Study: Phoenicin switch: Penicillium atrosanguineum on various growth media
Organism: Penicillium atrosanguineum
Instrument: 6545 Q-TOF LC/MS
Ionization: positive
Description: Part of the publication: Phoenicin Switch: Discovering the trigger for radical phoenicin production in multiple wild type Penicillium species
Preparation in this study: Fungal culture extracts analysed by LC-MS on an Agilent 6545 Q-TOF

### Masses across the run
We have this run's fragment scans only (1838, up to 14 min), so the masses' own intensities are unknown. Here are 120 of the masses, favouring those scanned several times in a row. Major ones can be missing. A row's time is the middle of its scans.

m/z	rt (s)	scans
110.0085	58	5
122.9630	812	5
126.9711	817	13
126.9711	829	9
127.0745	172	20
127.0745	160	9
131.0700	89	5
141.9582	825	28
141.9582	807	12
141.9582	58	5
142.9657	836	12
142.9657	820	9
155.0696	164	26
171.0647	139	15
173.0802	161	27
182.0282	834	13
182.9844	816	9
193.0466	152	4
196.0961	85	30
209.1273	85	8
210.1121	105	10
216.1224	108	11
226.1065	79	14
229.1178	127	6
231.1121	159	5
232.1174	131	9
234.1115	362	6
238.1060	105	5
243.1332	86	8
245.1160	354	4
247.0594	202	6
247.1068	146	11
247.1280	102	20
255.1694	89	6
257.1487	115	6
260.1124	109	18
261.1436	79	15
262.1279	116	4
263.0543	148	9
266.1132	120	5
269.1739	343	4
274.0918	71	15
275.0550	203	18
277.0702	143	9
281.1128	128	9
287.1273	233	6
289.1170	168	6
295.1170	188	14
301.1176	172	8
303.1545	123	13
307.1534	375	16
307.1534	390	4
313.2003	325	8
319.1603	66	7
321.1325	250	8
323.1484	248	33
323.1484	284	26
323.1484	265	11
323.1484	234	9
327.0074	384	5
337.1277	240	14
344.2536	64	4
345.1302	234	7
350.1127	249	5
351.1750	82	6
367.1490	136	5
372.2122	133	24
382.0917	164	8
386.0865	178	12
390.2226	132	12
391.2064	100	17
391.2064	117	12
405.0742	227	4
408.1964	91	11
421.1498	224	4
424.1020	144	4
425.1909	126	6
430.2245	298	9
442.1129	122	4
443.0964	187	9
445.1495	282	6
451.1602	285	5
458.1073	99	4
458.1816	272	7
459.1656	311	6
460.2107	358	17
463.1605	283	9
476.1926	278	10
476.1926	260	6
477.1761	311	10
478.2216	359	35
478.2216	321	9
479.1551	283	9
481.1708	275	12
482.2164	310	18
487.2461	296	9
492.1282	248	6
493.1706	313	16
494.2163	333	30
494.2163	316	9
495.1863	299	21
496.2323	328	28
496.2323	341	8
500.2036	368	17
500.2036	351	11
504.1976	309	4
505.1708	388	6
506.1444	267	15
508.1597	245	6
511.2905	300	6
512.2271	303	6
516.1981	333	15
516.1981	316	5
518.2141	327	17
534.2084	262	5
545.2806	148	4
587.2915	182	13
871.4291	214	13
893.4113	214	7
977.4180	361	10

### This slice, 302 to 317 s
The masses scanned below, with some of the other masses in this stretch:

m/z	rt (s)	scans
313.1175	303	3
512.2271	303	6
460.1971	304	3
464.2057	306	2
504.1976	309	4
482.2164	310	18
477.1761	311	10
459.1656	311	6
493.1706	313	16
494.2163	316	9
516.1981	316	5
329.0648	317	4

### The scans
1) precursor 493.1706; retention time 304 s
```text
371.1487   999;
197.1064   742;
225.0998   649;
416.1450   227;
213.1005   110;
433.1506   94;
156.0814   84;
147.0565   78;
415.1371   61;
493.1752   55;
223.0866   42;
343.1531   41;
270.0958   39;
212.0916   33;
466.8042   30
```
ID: C25H25N4O7+; most likely C25H24N4O7 as [M+H]+. No structure assigned. Confidence 0.98. Class: Carboxylic acids and derivatives.
Possible structures for C25H24N4O7 [M+H]+ (probability):
CC(=O)OC1(CC(C(=O)O)n2cnc3ccccc3c2=O)c2ccccc2N2C(=O)C(C)(C)N(O)C21 (in silico): 0.15
CC(=O)ON1C2N(C(=O)C1(C)C)c1ccccc1C2(O)CC(C(=O)O)n1cnc2ccccc2c1=O (in silico): 0.06
not listed: 0.79
Peaks:
156.0814 C11H10N+
197.1064 C13H13N2+
213.1005 C10H15NO4+•
223.0866 C14H11N2O+
225.0998 C11H15NO4+•
416.1450 C20H22N3O7+
433.1506 C23H21N4O5+
493.1752 C25H25N4O7+ (precursor)

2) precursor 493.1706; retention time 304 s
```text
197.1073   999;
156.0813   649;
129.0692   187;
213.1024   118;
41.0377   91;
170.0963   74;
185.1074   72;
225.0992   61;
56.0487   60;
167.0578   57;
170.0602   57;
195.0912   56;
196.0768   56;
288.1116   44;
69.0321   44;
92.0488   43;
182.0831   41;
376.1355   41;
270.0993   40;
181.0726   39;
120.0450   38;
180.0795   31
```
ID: C25H25N4O7+; most likely C25H24N4O7 as [M+H]+. No structure assigned. Confidence 0.89.
Peaks:
41.0377 C3H5+
56.0487 C3H6N+
92.0488 C6H6N+
129.0692 C10H9+
156.0813 C11H10N+
170.0602 C11H8NO+
170.0963 C12H12N+
185.1074 C12H13N2+
195.0912 C13H11N2+
196.0768 C13H10NO+
197.1073 C13H13N2+
213.1024 C13H13N2O+
288.1116 C18H14N3O+

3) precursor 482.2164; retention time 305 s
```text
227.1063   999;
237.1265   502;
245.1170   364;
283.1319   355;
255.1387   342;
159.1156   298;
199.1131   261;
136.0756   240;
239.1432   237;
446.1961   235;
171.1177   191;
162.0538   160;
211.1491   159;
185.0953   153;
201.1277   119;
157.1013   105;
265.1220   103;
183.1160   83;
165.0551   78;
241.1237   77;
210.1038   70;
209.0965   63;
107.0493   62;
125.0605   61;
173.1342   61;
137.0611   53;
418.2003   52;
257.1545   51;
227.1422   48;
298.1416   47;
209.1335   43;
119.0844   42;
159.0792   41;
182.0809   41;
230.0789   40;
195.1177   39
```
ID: C27H32NO7+; most likely C27H31NO7 as [M+H]+. No structure assigned. Confidence 0.87. Class: Carboxylic acids and derivatives.
Peaks:
107.0493 C7H7O+
119.0844 C9H11+
125.0605 C7H9O2+
136.0756 C8H10NO+
157.1013 C12H13+
159.0792 C11H11O+
159.1156 C12H15+
162.0538 C9H8NO2+
165.0551 C9H9O3+
171.1177 C13H15+
182.0809 C9H12NO3+
183.1160 C14H15+
185.0953 C13H13O+
201.1277 C14H17O+
209.0965 C15H13O+
209.1335 C16H17+
211.1491 C16H19+
227.1063 C15H15O2+
227.1422 C16H19O+
237.1265 C17H17O+
239.1432 C17H19O+
241.1237 C16H17O2+
245.1170 C15H17O3+
255.1387 C17H19O2+
257.1545 C17H21O2+
265.1220 C18H17O2+
283.1319 C18H19O3+
418.2003 C26H28NO4+
446.1961 C27H28NO5+

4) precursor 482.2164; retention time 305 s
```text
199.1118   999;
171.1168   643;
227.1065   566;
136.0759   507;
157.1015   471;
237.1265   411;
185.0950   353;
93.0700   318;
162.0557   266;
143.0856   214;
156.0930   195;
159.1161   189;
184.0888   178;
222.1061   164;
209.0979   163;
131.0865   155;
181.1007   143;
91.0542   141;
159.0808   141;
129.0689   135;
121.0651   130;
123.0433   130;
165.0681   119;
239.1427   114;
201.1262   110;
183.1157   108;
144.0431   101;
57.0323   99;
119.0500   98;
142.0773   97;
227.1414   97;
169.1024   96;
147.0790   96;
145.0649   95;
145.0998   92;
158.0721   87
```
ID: The ion is C27H32NO7+. Confidence 0.95.
Peaks:
91.0542 C7H7+
93.0700 C7H9+
119.0500 C8H7O+
121.0651 C8H9O+
123.0433 C7H7O2+
129.0689 C10H9+
131.0865 C10H11+
136.0759 C8H10NO+
143.0856 C11H11+
145.0649 C10H9O+
156.0930 C12H12+•
157.1015 C12H13+
159.0808 C11H11O+
159.1161 C12H15+
162.0557 C9H8NO2+
171.1168 C13H15+
181.1007 C14H13+
183.1157 C14H15+
184.0888 C13H12O+•
185.0950 C13H13O+
199.1118 C14H15O+
201.1262 C14H17O+
227.1065 C15H15O2+
227.1414 C16H19O+
237.1265 C17H17O+
239.1427 C17H19O+

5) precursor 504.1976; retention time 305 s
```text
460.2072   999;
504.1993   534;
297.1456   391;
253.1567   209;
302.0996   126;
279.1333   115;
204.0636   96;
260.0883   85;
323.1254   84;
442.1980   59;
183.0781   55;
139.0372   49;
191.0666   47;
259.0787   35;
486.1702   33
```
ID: Appears at about the same time as scan 3, and together they fit one molecule, C27H31NO7, as [M+H]+ there and [M+Na]+ here. That would make the ion C27H31NNaO7+.
Peaks:
139.0372 C5H8NaO3+
183.0781 C11H12NaO+
191.0666 C9H12NaO3+
204.0636 C9H11NNaO3+
253.1567 C16H22NaO+
260.0883 C12H15NNaO4+
297.1456 C17H22NaO3+
302.0996 C14H17NNaO5+
442.1980 C26H29NNaO4+
460.2072 C26H31NNaO5+
504.1993 C27H31NNaO7+ (precursor)

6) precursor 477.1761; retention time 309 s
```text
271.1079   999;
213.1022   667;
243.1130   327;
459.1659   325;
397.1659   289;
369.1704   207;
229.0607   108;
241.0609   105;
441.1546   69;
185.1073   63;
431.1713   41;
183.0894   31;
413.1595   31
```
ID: C25H25N4O6+; most likely C25H24N4O6 as [M+H]+. No structure assigned. Confidence 0.99. Class: Carboxylic acids and derivatives.
Possible structures for C25H24N4O6 [M+H]+ (probability):
CC(=O)c1nc2ccccc2c(=O)n1C(CC1(O)c2ccccc2N2C(=O)C(C)(C)NC21)C(=O)O: 0.23
not listed: 0.77
Peaks:
185.1073 C12H13N2+
213.1022 C13H13N2O+
229.0607 C12H9N2O3+
241.0609 C13H9N2O3+
243.1130 C14H15N2O2+
271.1079 C15H15N2O3+
431.1713 C24H23N4O4+
441.1546 C25H21N4O4+
459.1659 C25H23N4O5+

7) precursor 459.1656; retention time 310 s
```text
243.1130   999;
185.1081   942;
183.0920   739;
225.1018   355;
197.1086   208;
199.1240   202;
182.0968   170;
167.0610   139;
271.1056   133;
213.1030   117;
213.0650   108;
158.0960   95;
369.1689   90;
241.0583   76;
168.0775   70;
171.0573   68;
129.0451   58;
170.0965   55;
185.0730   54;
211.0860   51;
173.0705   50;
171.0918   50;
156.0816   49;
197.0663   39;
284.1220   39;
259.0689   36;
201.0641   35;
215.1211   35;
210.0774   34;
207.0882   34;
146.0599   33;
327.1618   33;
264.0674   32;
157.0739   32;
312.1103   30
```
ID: Elutes with scan 6, and together they fit one molecule, C25H24N4O6, as [M+H]+ there and [M+H-H2O]+ here. So this ion is probably C25H23N4O5+.
Peaks:
129.0451 C8H5N2+
156.0816 C11H10N+
158.0960 C11H12N+
167.0610 C11H7N2+
168.0775 C7H10N3O2+
170.0965 C12H12N+
171.0918 C11H11N2+
173.0705 C10H9N2O+
182.0968 C13H12N+
183.0920 C12H11N2+
185.1081 C12H13N2+
199.1240 C13H15N2+
211.0860 C13H11N2O+
213.0650 C12H9N2O2+
213.1030 C13H13N2O+
225.1018 C14H13N2O+
243.1130 C14H15N2O2+
369.1689 C23H21N4O+

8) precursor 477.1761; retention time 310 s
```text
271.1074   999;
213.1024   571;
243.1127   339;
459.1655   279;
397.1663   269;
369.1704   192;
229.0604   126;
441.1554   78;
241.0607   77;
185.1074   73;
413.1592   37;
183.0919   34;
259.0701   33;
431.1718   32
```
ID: C25H25N4O6+; most likely C25H24N4O6 as [M+H]+. No structure assigned. Confidence 0.99. Class: Carboxylic acids and derivatives.
Possible structures for C25H24N4O6 [M+H]+ (probability):
CC(=O)c1nc2ccccc2c(=O)n1C(CC1(O)c2ccccc2N2C(=O)C(C)(C)NC21)C(=O)O: 0.23
not listed: 0.77
Peaks:
185.1074 C12H13N2+
213.1024 C13H13N2O+
229.0604 C12H9N2O3+
241.0607 C13H9N2O3+
243.1127 C14H15N2O2+
271.1074 C15H15N2O3+
441.1554 C25H21N4O4+
459.1655 C25H23N4O5+

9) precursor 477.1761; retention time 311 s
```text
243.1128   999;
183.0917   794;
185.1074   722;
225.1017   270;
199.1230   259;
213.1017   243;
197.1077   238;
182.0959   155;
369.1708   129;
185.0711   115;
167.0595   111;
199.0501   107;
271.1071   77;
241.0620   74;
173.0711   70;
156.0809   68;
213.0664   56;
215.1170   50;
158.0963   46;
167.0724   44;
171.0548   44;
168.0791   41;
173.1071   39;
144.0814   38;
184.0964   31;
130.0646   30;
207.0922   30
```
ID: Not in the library, but it fragments like Tryptoquivaline Q (CC1(C)NC2N(C1=O)c1ccccc1C2(O)CC(C(=O)O)n1cnc2ccccc2c1=O) offset by +42.0106 = +C2H2O. Formula C25H24N4O6, [M+H]+. Treat the relationship as a lead only.
Peaks:
130.0646 C9H8N+
144.0814 C10H10N+
156.0809 C11H10N+
158.0963 C11H12N+
171.0548 C10H7N2O+
173.0711 C10H9N2O+
182.0959 C13H12N+
183.0917 C12H11N2+
185.0711 C11H9N2O+
185.1074 C12H13N2+
197.1077 C13H13N2+
199.1230 C13H15N2+
207.0922 C14H11N2+
213.0664 C12H9N2O2+
213.1017 C13H13N2O+
225.1017 C14H13N2O+
243.1128 C14H15N2O2+
271.1071 C15H15N2O3+

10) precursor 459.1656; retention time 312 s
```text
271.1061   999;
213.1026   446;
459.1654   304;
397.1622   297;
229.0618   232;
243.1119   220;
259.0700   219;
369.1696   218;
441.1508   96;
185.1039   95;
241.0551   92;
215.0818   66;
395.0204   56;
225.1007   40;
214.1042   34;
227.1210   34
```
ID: Elutes with scan 6, and the two masses fit one molecule, C25H24N4O6, as [M+H]+ there and [M+H-H2O]+ here. So this ion is probably C25H23N4O5+.
Possible structures (probability):
CC(=O)c1nc2ccccc2c(=O)n1C1CC2(OC1=O)c1ccccc1N1C(=O)C(C)(C)NC12 as [M+H]+: 0.09
CC(=O)c1nc2ccccc2c(=O)n1C(CC1(O)c2ccccc2N2C(=O)C(C)(C)NC21)C(=O)O as [M+H-H2O]+: 0.04
not listed: 0.87
Peaks:
185.1039 C7H13N4O2+
213.1026 C13H13N2O+
215.0818 C12H11N2O2+
225.1007 C14H13N2O+
229.0618 C12H9N2O3+
241.0551 C8H9N4O5+
243.1119 C14H15N2O2+
259.0700 C13H11N2O4+
271.1061 C15H15N2O3+
369.1696 C23H21N4O+
459.1654 C25H23N4O5+ (precursor)

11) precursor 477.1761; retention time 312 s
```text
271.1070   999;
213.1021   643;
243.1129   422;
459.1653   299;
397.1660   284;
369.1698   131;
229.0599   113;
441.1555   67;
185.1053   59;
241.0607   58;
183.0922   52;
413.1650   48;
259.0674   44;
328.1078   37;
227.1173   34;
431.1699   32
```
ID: C25H25N4O6+; most likely C25H24N4O6 as [M+H]+. No structure assigned. Confidence 0.99. Class: Carboxylic acids and derivatives.
Possible structures for C25H24N4O6 [M+H]+ (probability):
CC(=O)c1nc2ccccc2c(=O)n1C(CC1(O)c2ccccc2N2C(=O)C(C)(C)NC21)C(=O)O: 0.23
not listed: 0.77
Peaks:
183.0922 C12H11N2+
213.1021 C13H13N2O+
229.0599 C12H9N2O3+
241.0607 C13H9N2O3+
243.1129 C14H15N2O2+
259.0674 C8H11N4O6+
271.1070 C15H15N2O3+
441.1555 C25H21N4O4+
459.1653 C25H23N4O5+

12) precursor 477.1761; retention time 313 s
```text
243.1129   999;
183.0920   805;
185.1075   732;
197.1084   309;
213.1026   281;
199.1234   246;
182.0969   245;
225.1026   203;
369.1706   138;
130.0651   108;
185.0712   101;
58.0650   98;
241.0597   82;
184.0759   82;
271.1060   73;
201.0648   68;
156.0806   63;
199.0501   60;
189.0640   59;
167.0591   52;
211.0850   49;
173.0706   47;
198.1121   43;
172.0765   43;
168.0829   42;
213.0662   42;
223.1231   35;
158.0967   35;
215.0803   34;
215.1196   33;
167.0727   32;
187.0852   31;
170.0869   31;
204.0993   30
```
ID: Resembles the [M+H]+ spectrum of Tryptoquivaline Q (CC1(C)NC2N(C1=O)c1ccccc1C2(O)CC(C(=O)O)n1cnc2ccccc2c1=O, m/z 435.1663); the precursor differs by +C2H2O. Ion C25H25N4O6+, neutral C25H24N4O6. Treat the relationship as a lead only.
Peaks:
130.0651 C9H8N+
156.0806 C11H10N+
158.0967 C11H12N+
172.0765 C11H10NO+
173.0706 C10H9N2O+
182.0969 C13H12N+
183.0920 C12H11N2+
184.0759 C12H10NO+
185.0712 C11H9N2O+
185.1075 C12H13N2+
197.1084 C13H13N2+
199.1234 C13H15N2+
211.0850 C13H11N2O+
213.0662 C12H9N2O2+
213.1026 C13H13N2O+
215.0803 C12H11N2O2+
225.1026 C14H13N2O+
243.1129 C14H15N2O2+
271.1060 C15H15N2O3+

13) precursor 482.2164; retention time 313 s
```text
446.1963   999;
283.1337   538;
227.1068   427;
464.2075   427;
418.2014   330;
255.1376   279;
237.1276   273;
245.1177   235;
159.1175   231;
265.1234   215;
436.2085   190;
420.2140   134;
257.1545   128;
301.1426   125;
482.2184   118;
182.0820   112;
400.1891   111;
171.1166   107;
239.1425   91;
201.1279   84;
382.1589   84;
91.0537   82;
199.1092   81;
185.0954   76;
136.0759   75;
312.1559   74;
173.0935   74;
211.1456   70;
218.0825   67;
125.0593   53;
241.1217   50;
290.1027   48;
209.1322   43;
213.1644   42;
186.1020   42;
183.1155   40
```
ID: Best ion formula, uncertain: C27H32NO7+. Confidence 0.67.
Peaks:
91.0537 C7H7+
125.0593 C7H9O2+
136.0759 C8H10NO+
159.1175 C12H15+
171.1166 C13H15+
182.0820 C9H12NO3+
185.0954 C13H13O+
201.1279 C14H17O+
209.1322 C16H17+
213.1644 C16H21+
218.0825 C12H12NO3+
227.1068 C15H15O2+
237.1276 C17H17O+
239.1425 C17H19O+
241.1217 C16H17O2+
245.1177 C15H17O3+
255.1376 C17H19O2+
257.1545 C17H21O2+
265.1234 C18H17O2+
283.1337 C18H19O3+
290.1027 C15H16NO5+
301.1426 C18H21O4+
400.1891 C26H26NO3+
418.2014 C26H28NO4+
446.1963 C27H28NO5+
464.2075 C27H30NO6+
482.2184 C27H32NO7+ (precursor)

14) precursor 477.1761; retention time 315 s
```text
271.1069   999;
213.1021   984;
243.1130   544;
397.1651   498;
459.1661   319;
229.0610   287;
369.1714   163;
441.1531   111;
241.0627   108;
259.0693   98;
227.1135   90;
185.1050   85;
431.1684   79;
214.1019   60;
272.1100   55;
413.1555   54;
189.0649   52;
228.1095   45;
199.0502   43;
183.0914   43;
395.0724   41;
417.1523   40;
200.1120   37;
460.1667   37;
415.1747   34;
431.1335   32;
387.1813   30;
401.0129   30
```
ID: C25H25N4O6+; most likely C25H24N4O6 as [M+H]+. No structure assigned. Confidence 0.99. Class: Carboxylic acids and derivatives.
Possible structures for C25H24N4O6 [M+H]+ (probability):
CC(=O)c1nc2ccccc2c(=O)n1C(CC1(O)c2ccccc2N2C(=O)C(C)(C)NC21)C(=O)O: 0.23
not listed: 0.77
Peaks:
183.0914 C12H11N2+
189.0649 C10H9N2O2+
199.0502 C11H7N2O2+
213.1021 C13H13N2O+
227.1135 C9H15N4O3+
229.0610 C12H9N2O3+
243.1130 C14H15N2O2+
271.1069 C15H15N2O3+
431.1684 C24H23N4O4+
441.1531 C25H21N4O4+
459.1661 C25H23N4O5+

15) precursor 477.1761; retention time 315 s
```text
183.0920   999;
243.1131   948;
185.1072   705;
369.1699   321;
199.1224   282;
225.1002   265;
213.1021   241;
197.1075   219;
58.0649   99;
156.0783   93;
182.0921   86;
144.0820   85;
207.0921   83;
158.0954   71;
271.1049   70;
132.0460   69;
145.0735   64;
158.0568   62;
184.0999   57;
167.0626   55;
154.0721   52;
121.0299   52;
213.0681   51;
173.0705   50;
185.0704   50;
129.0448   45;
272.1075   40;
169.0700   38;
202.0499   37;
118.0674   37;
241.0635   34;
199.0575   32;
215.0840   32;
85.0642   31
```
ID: Level 3: related to the [M+H]+ ion of Tryptoquivaline Q, CC1(C)NC2N(C1=O)c1ccccc1C2(O)CC(C(=O)O)n1cnc2ccccc2c1=O, with +C2H2O (+42.0106 Da). Formula C25H24N4O6, [M+H]+. The formula is firmer than the structure.
Peaks:
158.0568 C5H8N3O3+
158.0954 C11H12N+
173.0705 C10H9N2O+
182.0921 C8H12N3O2+
183.0920 C12H11N2+
185.0704 C11H9N2O+
185.1072 C12H13N2+
197.1075 C13H13N2+
199.1224 C13H15N2+
207.0921 C14H11N2+
213.1021 C13H13N2O+
215.0840 C17H11+
225.1002 C11H15NO4+•
243.1131 C14H15N2O2+
272.1075 C19H14NO+

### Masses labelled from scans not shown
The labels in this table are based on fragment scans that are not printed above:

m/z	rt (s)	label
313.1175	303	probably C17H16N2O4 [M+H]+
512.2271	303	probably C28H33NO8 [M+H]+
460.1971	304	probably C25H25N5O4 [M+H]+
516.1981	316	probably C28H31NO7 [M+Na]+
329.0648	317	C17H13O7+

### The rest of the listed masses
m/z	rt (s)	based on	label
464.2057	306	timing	probably [M+H-H2O]+ of the molecule that gives 482.2164 (C27H31NO7)
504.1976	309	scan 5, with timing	probably [M+Na]+ of the molecule that gives 482.2164 (C27H31NO7)
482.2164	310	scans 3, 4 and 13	probably C27H31NO7 [M+H]+
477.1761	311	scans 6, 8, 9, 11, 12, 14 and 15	probably C25H24N4O6 [M+H]+
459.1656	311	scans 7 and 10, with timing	probably [M+H-H2O]+ of the molecule that gives 477.1761 (C25H24N4O6)
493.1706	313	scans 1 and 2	probably C25H24N4O7 [M+H]+
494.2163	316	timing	probably [M+H]+ of the molecule that gives 516.1981 (C28H31NO7)

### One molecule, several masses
- At 310 s, 3 masses probably come from one molecule, C27H31NO7: 482.2164 [M+H]+, 504.1976 [M+Na]+ and 464.2057 [M+H-H2O]+.
- At 311 s, 2 masses probably come from one molecule, C25H24N4O6: 477.1761 [M+H]+ and 459.1656 [M+H-H2O]+.
- At 316 s, 2 masses probably come from one molecule, C28H31NO7: 516.1981 [M+Na]+ and 494.2163 [M+H]+.